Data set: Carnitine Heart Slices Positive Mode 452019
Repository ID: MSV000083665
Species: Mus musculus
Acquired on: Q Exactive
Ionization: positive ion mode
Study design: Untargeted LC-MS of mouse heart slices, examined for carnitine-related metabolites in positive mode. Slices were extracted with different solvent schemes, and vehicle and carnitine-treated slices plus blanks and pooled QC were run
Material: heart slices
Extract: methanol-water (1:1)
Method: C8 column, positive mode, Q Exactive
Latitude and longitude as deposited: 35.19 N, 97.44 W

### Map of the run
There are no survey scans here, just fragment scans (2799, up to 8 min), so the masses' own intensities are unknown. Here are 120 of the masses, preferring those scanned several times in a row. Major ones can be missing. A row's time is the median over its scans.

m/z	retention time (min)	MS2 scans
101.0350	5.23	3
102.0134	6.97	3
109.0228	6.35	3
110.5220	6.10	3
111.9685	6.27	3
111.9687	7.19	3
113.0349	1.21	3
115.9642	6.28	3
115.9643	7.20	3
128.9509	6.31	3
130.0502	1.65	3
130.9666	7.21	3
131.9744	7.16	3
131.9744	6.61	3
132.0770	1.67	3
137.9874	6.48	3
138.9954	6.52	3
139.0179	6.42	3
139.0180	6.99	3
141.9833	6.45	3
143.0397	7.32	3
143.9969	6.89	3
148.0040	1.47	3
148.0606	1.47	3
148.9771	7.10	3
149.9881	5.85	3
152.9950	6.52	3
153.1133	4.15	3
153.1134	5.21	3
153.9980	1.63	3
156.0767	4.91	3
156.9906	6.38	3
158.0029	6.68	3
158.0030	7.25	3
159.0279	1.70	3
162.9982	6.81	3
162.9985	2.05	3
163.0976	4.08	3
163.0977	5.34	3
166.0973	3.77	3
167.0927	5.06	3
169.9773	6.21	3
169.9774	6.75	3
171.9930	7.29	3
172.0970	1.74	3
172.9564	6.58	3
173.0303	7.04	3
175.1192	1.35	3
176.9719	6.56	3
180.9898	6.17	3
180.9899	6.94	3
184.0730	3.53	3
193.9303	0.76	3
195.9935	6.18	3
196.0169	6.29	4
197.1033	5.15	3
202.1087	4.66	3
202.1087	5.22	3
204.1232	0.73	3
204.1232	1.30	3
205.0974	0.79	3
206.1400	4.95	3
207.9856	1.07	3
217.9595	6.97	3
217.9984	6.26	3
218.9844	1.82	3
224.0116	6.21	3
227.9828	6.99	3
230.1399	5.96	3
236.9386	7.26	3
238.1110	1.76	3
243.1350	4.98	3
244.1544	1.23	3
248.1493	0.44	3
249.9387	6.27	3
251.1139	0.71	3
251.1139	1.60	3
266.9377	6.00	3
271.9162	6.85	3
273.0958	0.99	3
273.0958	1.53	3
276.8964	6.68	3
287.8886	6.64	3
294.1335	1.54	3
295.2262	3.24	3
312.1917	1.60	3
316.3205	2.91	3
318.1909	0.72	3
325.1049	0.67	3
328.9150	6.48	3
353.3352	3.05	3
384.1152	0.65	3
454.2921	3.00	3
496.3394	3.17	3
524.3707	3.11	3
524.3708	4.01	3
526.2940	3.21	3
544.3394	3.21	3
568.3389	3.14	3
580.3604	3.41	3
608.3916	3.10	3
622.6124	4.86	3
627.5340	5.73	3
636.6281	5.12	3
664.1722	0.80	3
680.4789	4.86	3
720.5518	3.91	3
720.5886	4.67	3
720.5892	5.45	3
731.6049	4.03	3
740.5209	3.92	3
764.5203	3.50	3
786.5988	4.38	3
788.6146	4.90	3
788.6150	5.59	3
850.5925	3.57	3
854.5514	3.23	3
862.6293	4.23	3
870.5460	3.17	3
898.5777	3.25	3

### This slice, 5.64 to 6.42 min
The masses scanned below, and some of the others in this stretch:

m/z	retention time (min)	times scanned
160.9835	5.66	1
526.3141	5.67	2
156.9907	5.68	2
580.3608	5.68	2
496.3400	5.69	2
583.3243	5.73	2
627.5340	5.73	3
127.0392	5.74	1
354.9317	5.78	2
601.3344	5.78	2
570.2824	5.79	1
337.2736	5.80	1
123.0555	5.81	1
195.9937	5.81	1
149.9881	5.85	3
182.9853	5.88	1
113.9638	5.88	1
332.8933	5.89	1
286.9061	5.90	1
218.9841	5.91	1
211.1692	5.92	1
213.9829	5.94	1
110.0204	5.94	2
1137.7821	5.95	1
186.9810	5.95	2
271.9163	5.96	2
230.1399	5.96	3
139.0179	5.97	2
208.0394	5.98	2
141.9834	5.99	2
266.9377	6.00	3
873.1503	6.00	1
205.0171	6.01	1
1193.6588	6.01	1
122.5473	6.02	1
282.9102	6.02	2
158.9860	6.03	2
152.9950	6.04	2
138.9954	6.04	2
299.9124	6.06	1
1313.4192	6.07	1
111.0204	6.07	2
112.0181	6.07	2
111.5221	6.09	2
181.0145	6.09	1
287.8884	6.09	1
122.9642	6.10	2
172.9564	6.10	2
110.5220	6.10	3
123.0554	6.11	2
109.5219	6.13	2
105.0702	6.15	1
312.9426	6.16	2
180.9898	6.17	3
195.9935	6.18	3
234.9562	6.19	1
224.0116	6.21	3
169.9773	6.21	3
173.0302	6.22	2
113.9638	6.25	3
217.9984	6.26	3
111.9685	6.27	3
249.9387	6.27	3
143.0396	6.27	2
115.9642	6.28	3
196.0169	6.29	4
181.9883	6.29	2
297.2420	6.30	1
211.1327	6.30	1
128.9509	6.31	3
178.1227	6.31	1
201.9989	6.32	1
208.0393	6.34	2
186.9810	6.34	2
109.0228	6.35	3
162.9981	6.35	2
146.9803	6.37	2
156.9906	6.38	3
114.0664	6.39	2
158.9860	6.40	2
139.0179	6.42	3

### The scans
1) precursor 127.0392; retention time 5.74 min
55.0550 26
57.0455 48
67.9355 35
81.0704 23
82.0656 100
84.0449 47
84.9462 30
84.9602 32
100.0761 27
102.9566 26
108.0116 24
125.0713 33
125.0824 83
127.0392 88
Small ions: 57.0455 C2H5N2+, 55.0550 C4H7+.

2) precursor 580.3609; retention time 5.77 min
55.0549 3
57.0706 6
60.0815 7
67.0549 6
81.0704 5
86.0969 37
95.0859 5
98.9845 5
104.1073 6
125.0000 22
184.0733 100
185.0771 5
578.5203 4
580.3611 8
C28H55NO9P+; most likely C28H54NO9P as [M+H]+. No structure assigned. Likely class: Glycerophospholipids.
Peak assignments: 580.3611 C28H55NO9P+ precursor | 184.0733 C5H15NO4P+ | 125.0000 C2H6O4P+ | 104.1073 C5H14NO+ | 98.9845 H4O4P+ | 95.0859 C7H11+ | 86.0969 C5H12N+ | 81.0704 C6H9+ | 67.0549 C5H7+ | 60.0815 C3H10N+ | 57.0706 C4H9+

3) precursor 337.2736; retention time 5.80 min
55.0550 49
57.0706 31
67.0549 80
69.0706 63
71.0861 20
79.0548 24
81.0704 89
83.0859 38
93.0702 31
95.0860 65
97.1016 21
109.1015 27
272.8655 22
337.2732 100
Small ions: 109.1015 C8H13+, 97.1016 C7H13+, 95.0860 C7H11+, 93.0702 C7H9+, 83.0859 C6H11+, 81.0704 C6H9+, 79.0548 C6H7+, 71.0861 C5H11+, 69.0706 C5H9+, 67.0549 C5H7+, 57.0706 C4H9+, 55.0550 C4H7+.

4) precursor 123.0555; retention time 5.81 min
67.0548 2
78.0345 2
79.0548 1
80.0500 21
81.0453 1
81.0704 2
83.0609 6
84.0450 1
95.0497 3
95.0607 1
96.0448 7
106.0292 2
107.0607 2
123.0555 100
[M+H]+ of C6H6N2O; a weak lead is Nicotinamide, NC(=O)c1cccnc1 or something close to it. Likely class: Pyridines and derivatives.
Ranked candidates for C6H6N2O [M+H]+: Nicotinamide, NC(=O)c1cccnc1: 0.41 | something else: 0.59
Peak assignments: 123.0555 C6H7N2O+ precursor | 106.0292 C6H4NO+ (NH3 lost) | 96.0448 C5H6NO+ (HCN lost) | 95.0607 C5H7N2+ (CO lost) | 84.0450 C4H6NO+ (C2HN lost) | 81.0453 C4H5N2+ (C2H2O lost) | 80.0500 C5H6N+ (HNCO lost) | 78.0345 C5H4N+ (CH3NO lost) | 67.0548 C5H7+ (CN2O lost)

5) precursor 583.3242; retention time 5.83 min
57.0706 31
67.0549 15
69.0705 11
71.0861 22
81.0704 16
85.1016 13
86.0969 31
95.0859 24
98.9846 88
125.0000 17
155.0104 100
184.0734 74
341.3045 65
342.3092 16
Small ions: 95.0859 C7H11+, 86.0969 C5H12N+, 85.1016 C6H13+, 81.0704 C6H9+, 71.0861 C5H11+, 69.0705 C5H9+, 67.0549 C5H7+, 57.0706 C4H9+.

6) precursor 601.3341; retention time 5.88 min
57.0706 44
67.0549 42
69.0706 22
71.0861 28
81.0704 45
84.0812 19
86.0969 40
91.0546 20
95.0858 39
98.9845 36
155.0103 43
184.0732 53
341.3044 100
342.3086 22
Small ions: 95.0858 C7H11+, 91.0546 C7H7+, 86.0969 C5H12N+, 84.0812 C5H10N+, 81.0704 C6H9+, 71.0861 C5H11+, 69.0706 C5H9+, 67.0549 C5H7+, 57.0706 C4H9+. Commonly read as 91.0546 (benzyl or tropylium), 84.0812 (lysine or pipecolate immonium), though other structures fit.

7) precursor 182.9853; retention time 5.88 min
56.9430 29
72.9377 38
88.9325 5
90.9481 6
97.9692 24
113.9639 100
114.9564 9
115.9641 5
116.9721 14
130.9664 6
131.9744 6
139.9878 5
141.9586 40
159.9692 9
Reads as inorganic or metal-containing ion.

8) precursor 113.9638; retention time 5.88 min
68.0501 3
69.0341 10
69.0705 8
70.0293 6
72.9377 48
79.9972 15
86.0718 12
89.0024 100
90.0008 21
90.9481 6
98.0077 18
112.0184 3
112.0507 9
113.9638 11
Unknown.

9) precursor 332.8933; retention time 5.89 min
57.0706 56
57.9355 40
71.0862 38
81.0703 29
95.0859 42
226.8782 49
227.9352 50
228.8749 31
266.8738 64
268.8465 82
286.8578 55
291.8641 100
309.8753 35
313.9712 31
Reads as inorganic or metal-containing ion.

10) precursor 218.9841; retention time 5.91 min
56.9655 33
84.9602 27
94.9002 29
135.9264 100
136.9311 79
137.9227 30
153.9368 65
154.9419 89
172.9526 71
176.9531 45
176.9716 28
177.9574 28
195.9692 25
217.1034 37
Reads as inorganic or metal-containing ion.

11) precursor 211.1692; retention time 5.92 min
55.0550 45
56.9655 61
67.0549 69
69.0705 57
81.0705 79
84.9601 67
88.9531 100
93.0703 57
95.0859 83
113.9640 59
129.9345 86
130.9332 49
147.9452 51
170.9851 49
Small ions: 95.0859 C7H11+, 93.0703 C7H9+, 81.0705 C6H9+, 69.0705 C5H9+, 67.0549 C5H7+, 55.0550 C4H7+.

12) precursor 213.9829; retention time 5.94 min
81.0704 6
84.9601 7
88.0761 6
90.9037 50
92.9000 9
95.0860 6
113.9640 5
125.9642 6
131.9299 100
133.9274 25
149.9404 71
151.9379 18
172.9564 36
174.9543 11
Reads as inorganic or metal-containing ion.

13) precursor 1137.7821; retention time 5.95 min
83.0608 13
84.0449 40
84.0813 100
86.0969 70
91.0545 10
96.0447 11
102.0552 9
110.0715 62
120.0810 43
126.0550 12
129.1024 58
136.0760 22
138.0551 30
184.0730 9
Small ions: 120.0810 C8H10N+, 110.0715 C5H8N3+, 102.0552 C4H8NO2+, 96.0447 C5H6NO+, 91.0545 C7H7+, 86.0969 C5H12N+, 84.0813 C5H10N+, 84.0449 C4H6NO+, 83.0608 C4H7N2+. Commonly read as 120.0810 (phenylalanine immonium), 110.0715 (histidine immonium), 84.0813 (lysine or pipecolate immonium), though other structures fit.

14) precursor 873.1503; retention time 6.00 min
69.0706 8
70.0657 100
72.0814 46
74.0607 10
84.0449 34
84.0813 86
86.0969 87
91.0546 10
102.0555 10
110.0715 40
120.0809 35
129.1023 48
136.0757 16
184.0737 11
Small ions: 120.0809 C8H10N+, 110.0715 C5H8N3+, 102.0555 C4H8NO2+, 91.0546 C7H7+, 86.0969 C5H12N+, 84.0813 C5H10N+, 84.0449 C4H6NO+, 74.0607 C3H8NO+, 72.0814 C4H10N+, 70.0657 C4H8N+, 69.0706 C5H9+. Commonly read as 120.0809 (phenylalanine immonium), 110.0715 (histidine immonium), 84.0813 (lysine or pipecolate immonium), though other structures fit.

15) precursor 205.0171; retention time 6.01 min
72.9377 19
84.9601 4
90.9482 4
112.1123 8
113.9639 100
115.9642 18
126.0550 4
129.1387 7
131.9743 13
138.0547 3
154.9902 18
Reads as iron adduct ion (FeC7H9N4+).

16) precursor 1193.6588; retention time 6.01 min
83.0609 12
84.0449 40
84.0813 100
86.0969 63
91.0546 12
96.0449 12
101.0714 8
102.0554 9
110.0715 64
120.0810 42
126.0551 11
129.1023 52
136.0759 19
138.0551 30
Small ions: 120.0810 C8H10N+, 110.0715 C5H8N3+, 102.0554 C4H8NO2+, 101.0714 C4H9N2O+, 96.0449 C5H6NO+, 91.0546 C7H7+, 86.0969 C5H12N+, 84.0813 C5H10N+, 84.0449 C4H6NO+, 83.0609 C4H7N2+. Commonly read as 120.0810 (phenylalanine immonium), 110.0715 (histidine immonium), 84.0813 (lysine or pipecolate immonium), though other structures fit.

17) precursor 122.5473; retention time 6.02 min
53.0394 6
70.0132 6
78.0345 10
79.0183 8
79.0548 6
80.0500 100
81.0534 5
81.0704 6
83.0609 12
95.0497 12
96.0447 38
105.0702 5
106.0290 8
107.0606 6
No confident match or formula.

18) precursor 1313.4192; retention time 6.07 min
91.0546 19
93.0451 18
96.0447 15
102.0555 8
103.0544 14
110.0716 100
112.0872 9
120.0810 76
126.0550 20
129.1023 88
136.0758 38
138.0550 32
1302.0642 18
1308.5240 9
Small ions: 120.0810 C8H10N+, 112.0872 C5H10N3+, 110.0716 C5H8N3+, 103.0544 C8H7+, 102.0555 C4H8NO2+, 96.0447 C5H6NO+, 93.0451 C5H5N2+, 91.0546 C7H7+. Commonly read as 120.0810 (phenylalanine immonium), 110.0716 (histidine immonium), 91.0546 (benzyl or tropylium), though other structures fit.

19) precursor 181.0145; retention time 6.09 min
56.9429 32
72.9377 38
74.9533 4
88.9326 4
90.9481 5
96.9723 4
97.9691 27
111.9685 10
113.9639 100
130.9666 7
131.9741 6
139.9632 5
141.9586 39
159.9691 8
Reads as inorganic or metal-containing ion.

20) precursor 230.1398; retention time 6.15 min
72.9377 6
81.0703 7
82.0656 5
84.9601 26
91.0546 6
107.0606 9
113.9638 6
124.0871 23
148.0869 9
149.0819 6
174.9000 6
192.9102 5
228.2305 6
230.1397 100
Ion formula probably C12H16N5+.
Peak assignments: 230.1397 C12H16N5+ precursor | 149.0819 C7H9N4+ (C5H7N lost) | 148.0869 C8H10N3+ (C4H6N2 lost) | 124.0871 C6H10N3+ | 107.0606 C6H7N2+ | 91.0546 C7H7+ | 82.0656 C5H8N+ | 81.0703 C6H9+

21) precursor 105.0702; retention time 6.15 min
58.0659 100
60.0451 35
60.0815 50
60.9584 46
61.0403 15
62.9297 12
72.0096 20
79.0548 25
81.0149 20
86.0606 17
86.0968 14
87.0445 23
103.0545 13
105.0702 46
Small ions: 103.0545 C8H7+, 79.0548 C6H7+.

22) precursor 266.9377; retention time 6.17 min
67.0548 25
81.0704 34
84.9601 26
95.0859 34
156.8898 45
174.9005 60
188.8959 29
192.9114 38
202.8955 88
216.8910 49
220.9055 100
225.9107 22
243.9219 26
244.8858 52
Reads as inorganic or metal-containing ion.

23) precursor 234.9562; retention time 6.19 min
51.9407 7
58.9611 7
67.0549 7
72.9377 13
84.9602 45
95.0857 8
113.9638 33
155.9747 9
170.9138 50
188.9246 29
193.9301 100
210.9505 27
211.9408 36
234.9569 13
Reads as inorganic or metal-containing ion.

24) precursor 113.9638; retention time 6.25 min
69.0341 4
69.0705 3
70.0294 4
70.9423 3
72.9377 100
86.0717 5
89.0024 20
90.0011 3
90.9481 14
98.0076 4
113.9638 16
Reads as inorganic or metal-containing ion.

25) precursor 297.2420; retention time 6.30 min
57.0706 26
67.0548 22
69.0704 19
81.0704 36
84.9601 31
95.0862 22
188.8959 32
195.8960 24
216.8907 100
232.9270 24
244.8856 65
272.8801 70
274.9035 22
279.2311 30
Ion formula C18H33O3+; adduct and structure open. Much of the strong signal is not assigned to this ion.

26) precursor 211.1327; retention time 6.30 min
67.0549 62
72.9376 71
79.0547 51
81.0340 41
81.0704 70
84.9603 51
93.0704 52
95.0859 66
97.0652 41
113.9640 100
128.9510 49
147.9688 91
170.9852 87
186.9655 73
Ion formula probably C12H19O3+.
Peak assignments: 97.0652 C6H9O+ | 95.0859 C7H11+ | 93.0704 C7H9+ | 81.0704 C6H9+ | 81.0340 C5H5O+ | 79.0547 C6H7+ | 67.0549 C5H7+

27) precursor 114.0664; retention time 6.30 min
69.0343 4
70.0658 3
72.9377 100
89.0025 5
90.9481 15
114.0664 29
Ion formula probably C4H8N3O+. Much of the strong signal is not assigned to this ion.

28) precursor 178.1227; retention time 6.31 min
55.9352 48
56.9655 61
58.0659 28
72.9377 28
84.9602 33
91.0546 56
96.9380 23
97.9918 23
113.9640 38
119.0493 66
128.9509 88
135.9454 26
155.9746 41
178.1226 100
Ion formula probably C11H16NO+. A better scan would help confirm this. Much of the strong signal is not assigned to this ion.

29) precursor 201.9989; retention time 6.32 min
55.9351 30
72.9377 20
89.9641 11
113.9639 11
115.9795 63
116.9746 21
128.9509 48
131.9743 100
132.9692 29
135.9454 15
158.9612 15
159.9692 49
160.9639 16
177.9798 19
Reads as inorganic or metal-containing ion.

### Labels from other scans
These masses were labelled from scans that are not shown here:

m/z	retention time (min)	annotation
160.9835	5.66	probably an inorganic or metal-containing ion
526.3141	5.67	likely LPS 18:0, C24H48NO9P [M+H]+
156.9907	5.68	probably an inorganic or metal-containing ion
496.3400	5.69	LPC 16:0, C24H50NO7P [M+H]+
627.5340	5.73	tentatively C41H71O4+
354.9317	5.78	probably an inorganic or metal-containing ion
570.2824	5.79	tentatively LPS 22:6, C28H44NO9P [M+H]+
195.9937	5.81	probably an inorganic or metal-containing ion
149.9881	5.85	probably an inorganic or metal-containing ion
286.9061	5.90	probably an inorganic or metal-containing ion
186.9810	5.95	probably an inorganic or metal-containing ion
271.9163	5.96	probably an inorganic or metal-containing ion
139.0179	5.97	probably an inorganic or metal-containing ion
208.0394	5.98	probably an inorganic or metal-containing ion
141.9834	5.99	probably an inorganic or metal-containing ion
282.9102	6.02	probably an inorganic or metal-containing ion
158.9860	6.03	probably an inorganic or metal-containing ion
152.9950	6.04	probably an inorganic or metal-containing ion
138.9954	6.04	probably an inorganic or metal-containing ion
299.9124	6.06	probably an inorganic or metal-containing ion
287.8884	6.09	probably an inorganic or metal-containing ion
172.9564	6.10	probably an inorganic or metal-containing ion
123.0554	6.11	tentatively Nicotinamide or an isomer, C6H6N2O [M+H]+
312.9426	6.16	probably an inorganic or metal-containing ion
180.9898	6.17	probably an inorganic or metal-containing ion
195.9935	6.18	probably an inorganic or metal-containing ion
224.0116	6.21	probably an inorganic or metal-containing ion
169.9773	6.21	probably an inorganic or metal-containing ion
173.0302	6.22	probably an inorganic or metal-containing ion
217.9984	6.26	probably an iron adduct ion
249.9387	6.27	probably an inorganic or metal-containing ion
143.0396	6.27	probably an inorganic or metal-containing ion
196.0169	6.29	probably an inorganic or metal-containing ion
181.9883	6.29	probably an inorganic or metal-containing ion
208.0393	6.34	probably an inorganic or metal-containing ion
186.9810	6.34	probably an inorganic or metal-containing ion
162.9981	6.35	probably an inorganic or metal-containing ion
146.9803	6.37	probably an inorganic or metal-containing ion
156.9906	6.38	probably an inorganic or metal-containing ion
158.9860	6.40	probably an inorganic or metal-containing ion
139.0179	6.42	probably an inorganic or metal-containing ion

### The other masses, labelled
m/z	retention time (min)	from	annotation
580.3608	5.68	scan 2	probably C28H54NO9P [M+H]+
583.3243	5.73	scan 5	unassigned
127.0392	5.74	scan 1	unassigned
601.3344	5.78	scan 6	unassigned
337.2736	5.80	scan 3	unassigned
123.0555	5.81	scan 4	tentatively Nicotinamide or an isomer, C6H6N2O [M+H]+
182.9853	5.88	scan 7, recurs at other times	probably an inorganic or metal-containing ion (perhaps background, or a peak's tail)
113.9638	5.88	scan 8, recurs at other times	unassigned (perhaps background, or a peak's tail)
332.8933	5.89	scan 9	probably an inorganic or metal-containing ion
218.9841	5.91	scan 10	probably an inorganic or metal-containing ion
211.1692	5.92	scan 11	unassigned
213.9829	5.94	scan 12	probably an inorganic or metal-containing ion
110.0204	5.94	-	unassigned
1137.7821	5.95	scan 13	unassigned
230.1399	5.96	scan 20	tentatively C12H16N5+
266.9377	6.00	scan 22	probably an inorganic or metal-containing ion
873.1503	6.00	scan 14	unassigned
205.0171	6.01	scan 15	probably an iron adduct ion
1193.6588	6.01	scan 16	unassigned
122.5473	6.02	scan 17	unassigned
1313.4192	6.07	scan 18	unassigned
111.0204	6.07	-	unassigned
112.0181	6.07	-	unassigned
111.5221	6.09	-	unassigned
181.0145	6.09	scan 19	probably an inorganic or metal-containing ion
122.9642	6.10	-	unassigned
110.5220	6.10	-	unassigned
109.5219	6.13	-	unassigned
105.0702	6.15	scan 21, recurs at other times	unassigned (perhaps background, or a peak's tail)
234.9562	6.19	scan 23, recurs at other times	probably an inorganic or metal-containing ion (perhaps background, or a peak's tail)
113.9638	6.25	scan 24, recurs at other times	probably an inorganic or metal-containing ion (perhaps background, or a peak's tail)
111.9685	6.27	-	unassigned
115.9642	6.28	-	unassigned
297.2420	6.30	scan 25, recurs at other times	probably C18H33O3+ (the spectrum may be mixed) (perhaps background, or a peak's tail)
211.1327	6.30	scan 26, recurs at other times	tentatively C12H19O3+ (perhaps background, or a peak's tail)
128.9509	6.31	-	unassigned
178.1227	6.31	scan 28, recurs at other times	tentatively C11H16NO+ (the spectrum may be mixed) (perhaps background, or a peak's tail)
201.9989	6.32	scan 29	probably an inorganic or metal-containing ion
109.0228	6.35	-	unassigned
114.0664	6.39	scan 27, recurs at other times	tentatively C4H8N3O+ (the spectrum may be mixed) (perhaps background, or a peak's tail)